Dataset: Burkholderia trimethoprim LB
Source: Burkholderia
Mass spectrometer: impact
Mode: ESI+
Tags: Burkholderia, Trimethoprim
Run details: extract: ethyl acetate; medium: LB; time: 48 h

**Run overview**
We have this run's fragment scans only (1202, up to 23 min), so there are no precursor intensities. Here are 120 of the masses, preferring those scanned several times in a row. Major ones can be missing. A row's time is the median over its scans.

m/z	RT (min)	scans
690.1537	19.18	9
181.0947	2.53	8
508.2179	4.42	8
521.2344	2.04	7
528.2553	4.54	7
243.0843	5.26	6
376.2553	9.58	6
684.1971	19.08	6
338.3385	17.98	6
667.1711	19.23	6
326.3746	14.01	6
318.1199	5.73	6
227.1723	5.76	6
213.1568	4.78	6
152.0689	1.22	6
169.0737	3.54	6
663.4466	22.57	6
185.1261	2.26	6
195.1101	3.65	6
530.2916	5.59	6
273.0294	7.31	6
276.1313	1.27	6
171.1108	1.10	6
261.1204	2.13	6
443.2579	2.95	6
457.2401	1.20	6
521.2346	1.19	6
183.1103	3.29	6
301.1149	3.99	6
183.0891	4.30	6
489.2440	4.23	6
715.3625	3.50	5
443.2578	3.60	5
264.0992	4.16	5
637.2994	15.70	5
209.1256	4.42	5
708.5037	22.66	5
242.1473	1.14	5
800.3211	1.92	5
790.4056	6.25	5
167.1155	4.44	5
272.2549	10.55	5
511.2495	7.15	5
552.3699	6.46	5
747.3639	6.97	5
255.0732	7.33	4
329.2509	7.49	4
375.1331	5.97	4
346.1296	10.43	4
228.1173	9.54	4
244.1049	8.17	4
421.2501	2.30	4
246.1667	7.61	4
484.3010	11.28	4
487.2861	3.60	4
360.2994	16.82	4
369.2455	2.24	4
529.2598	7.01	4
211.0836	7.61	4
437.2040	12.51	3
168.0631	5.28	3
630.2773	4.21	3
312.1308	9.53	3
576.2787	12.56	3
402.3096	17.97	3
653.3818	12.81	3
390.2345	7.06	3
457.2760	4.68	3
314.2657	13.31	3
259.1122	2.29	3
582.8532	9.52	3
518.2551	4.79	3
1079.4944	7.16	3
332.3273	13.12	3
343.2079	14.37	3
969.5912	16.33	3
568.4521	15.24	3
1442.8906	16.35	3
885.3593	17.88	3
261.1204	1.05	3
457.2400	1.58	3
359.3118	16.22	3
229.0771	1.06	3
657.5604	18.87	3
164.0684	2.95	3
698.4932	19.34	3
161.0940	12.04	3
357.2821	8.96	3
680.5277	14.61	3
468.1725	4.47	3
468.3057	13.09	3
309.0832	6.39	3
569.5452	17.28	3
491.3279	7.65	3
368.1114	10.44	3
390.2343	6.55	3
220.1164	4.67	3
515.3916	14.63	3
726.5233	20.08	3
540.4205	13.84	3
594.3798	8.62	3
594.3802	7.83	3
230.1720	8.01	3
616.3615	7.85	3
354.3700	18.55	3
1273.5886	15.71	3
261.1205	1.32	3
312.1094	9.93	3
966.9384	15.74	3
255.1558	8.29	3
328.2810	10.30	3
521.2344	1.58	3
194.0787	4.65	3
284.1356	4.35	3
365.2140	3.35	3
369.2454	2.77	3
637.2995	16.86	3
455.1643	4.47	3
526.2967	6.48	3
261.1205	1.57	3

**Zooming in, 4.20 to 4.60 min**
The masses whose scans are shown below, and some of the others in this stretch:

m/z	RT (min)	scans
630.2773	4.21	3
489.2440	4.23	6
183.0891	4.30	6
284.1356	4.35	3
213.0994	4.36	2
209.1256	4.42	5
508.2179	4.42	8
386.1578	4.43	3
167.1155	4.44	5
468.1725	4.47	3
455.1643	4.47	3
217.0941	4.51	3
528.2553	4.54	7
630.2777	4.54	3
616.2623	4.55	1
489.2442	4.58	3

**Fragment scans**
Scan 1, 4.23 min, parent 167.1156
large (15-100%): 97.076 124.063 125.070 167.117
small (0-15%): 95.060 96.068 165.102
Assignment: Likely formula C9H14N2O ([M+H]+, ion C9H15N2O+). Likely class: Diazines.
Structure candidates for C9H14N2O [M+H]+, most likely first:
3-Isobutyl-2-methoxypyrazine, COc1nccnc1CC(C)C (0.42)
5-methyl-3-(2-methylpropyl)-1H-pyrazin-2-one, Cc1c[nH]c(=O)c(CC(C)C)n1 (0.08)
1-methyl-3-(2-methylpropyl)pyrazin-2-one, CC(C)Cc1nccn(C)c1=O (0.05)
Cc1cnc(CC(C)C)c(=O)[nH]1 (in silico) (0.03)
Cc1ncc(CC(C)C)nc1O (in silico) (0.03)
other (0.39)
Peak formulas, by exact mass:
95.060: C5H7N2+
97.076: C5H9N2+
125.070: C6H9N2O+
167.117: C9H15N2O+ precursor

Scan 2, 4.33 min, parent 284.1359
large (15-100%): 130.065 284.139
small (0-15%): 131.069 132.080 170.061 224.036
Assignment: [M+H]+ of C16H17N3O2: cyclo(L-Trp-L-Pro), O=C1NC(Cc2c[nH]c3ccccc23)C(=O)N2CCCC12, or an isomer much like it. Likely class: Carboxylic acids and derivatives.
Peak formulas, by exact mass:
130.065: C9H8N+
132.080: C9H10N+
170.061: C11H8NO+
284.139: C16H18N3O2+ precursor

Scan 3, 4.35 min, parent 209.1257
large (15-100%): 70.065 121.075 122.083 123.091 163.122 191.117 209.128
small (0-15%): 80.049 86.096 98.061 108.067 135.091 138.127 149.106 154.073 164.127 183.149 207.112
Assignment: Small ions: 86.096 C5H12N+, 70.065 C4H8N+. No confident formula. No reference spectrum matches.

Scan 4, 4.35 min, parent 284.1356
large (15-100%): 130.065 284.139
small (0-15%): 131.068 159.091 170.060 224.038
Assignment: [M+H]+ of C16H17N3O2: cyclo(L-Trp-L-Pro), O=C1NC(Cc2c[nH]c3ccccc23)C(=O)N2CCCC12, or an isomer much like it. Likely class: Carboxylic acids and derivatives.
Peak formulas, by exact mass:
130.065: C9H8N+
159.091: C10H11N2+
170.060: C11H8NO+
284.139: C16H18N3O2+ precursor

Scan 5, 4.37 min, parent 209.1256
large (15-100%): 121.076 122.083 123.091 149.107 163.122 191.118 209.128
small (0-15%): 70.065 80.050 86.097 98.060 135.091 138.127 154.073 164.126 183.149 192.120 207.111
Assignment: Small ions: 86.097 C5H12N+, 70.065 C4H8N+. No confident formula. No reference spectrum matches.

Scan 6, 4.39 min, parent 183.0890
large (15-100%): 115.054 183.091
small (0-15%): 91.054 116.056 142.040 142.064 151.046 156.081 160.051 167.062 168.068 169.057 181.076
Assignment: [M+H]+ of C12H10N2; a weak lead is Harman, Cc1nccc2c1[nH]c1ccccc12 or something close to it.
Structure candidates for C12H10N2 [M+H]+, most likely first:
Harman, Cc1nccc2c1[nH]c1ccccc12 (0.49)
Marinoquinoline A, Cc1nc2ccccc2c2cc[nH]c12 (0.03)
other (0.48)
Peak formulas, by exact mass:
91.054: C7H7+
115.054: C9H7+
142.064: C10H8N+
156.081: C11H10N+
183.091: C12H11N2+ precursor

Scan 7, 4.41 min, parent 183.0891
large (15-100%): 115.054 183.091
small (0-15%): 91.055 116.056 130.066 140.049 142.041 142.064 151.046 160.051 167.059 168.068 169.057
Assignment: [M+H]+ of C12H10N2; a weak lead is Harman, Cc1nccc2c1[nH]c1ccccc12 or something close to it.
Structure candidates for C12H10N2 [M+H]+, most likely first:
Harman, Cc1nccc2c1[nH]c1ccccc12 (0.49)
Marinoquinoline A, Cc1nc2ccccc2c2cc[nH]c12 (0.03)
other (0.48)
Peak formulas, by exact mass:
91.055: C7H7+
115.054: C9H7+
130.066: C9H8N+
140.049: C10H6N+
142.064: C10H8N+
167.059: C11H7N2+
183.091: C12H11N2+ precursor

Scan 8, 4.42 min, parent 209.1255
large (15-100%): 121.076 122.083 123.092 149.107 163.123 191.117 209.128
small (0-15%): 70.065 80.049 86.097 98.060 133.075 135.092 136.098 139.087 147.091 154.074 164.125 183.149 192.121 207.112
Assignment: Composition C11H17N2O2+; not identified further.
Peak formulas, by exact mass:
70.065: C4H8N+
80.049: C5H6N+
86.097: C5H12N+
98.060: C5H8NO+
121.076: C7H9N2+
123.092: C7H11N2+
133.075: C8H9N2+
135.092: C8H11N2+
139.087: C7H11N2O+
147.091: C9H11N2+
149.107: C9H13N2+
163.123: C10H15N2+
191.117: C11H15N2O+
209.128: C11H17N2O2+ precursor

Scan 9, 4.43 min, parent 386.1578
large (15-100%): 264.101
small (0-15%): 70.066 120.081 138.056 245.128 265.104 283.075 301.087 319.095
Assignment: Small ions: 120.081 C8H10N+, 70.066 C4H8N+. No confident formula. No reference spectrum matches.

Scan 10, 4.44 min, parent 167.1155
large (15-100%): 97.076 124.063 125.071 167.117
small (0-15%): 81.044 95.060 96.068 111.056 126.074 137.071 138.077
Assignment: Small ions: 97.076 C5H9N2+, 95.060 C5H7N2+. No confident formula. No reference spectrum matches.

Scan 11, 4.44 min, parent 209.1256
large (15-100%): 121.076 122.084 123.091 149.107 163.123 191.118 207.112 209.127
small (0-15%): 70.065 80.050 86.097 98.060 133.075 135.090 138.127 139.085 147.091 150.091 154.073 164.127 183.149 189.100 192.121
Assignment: Composition C11H17N2O2+; not identified further.
Peak formulas, by exact mass:
70.065: C4H8N+
80.050: C5H6N+
86.097: C5H12N+
98.060: C5H8NO+
121.076: C7H9N2+
123.091: C7H11N2+
133.075: C8H9N2+
135.090: C8H11N2+
138.127: C9H16N+
139.085: C7H11N2O+
147.091: C9H11N2+
149.107: C9H13N2+
150.091: C9H12NO+
163.123: C10H15N2+
191.118: C11H15N2O+
209.127: C11H17N2O2+ precursor

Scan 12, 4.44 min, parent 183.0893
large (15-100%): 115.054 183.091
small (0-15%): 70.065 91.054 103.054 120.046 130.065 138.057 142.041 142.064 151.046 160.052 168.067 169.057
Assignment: [M+H]+ of C12H10N2: Harman, Cc1nccc2c1[nH]c1ccccc12.

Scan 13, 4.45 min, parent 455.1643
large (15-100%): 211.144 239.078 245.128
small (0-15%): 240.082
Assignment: Ion formula probably C24H24N4NaO4+.

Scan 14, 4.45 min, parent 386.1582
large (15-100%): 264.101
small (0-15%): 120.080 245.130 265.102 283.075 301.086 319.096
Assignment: Tentative formulas, best first: C19H25NNaO6+, score 0.09. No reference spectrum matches.

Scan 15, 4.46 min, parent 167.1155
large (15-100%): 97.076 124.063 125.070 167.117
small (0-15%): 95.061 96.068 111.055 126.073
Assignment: Small ions: 97.076 C5H9N2+, 95.061 C5H7N2+. No confident formula. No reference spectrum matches.

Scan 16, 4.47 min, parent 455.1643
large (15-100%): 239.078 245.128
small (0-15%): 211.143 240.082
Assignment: Ion formula probably C24H24N4NaO4+.

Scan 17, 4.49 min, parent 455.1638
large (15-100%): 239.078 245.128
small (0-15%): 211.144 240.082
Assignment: Ion formula probably C24H24N4NaO4+.

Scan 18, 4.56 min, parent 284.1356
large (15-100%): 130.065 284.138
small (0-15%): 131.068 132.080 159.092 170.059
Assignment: [M+H]+ of C16H17N3O2: cyclo(L-Trp-L-Pro), O=C1NC(Cc2c[nH]c3ccccc23)C(=O)N2CCCC12, or an isomer much like it. Likely class: Carboxylic acids and derivatives.
Peak formulas, by exact mass:
130.065: C9H8N+
132.080: C9H10N+
159.092: C10H11N2+
170.059: C11H8NO+
284.138: C16H18N3O2+ precursor

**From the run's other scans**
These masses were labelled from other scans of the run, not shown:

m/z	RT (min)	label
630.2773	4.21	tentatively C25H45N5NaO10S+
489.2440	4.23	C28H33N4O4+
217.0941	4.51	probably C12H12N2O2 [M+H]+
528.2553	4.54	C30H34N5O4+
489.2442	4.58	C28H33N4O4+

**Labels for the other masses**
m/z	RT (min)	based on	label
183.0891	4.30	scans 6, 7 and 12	likely Harman, C12H10N2 [M+H]+
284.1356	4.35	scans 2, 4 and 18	cyclo(L-Trp-L-Pro) or an isomer, C16H17N3O2 [M+H]+
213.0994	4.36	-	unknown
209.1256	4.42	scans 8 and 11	C11H17N2O2+
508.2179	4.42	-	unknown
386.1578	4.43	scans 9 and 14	unknown
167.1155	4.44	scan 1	probably C9H14N2O [M+H]+
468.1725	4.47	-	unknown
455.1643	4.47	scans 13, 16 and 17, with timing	probably [2M+Na]+ of the molecule that gives 217.0941 (C12H12N2O2)
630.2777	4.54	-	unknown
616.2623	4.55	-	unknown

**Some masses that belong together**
- At 4.51 min, 2 masses probably come from one molecule, C12H12N2O2: 217.0941 [M+H]+ and 455.1643 [2M+Na]+.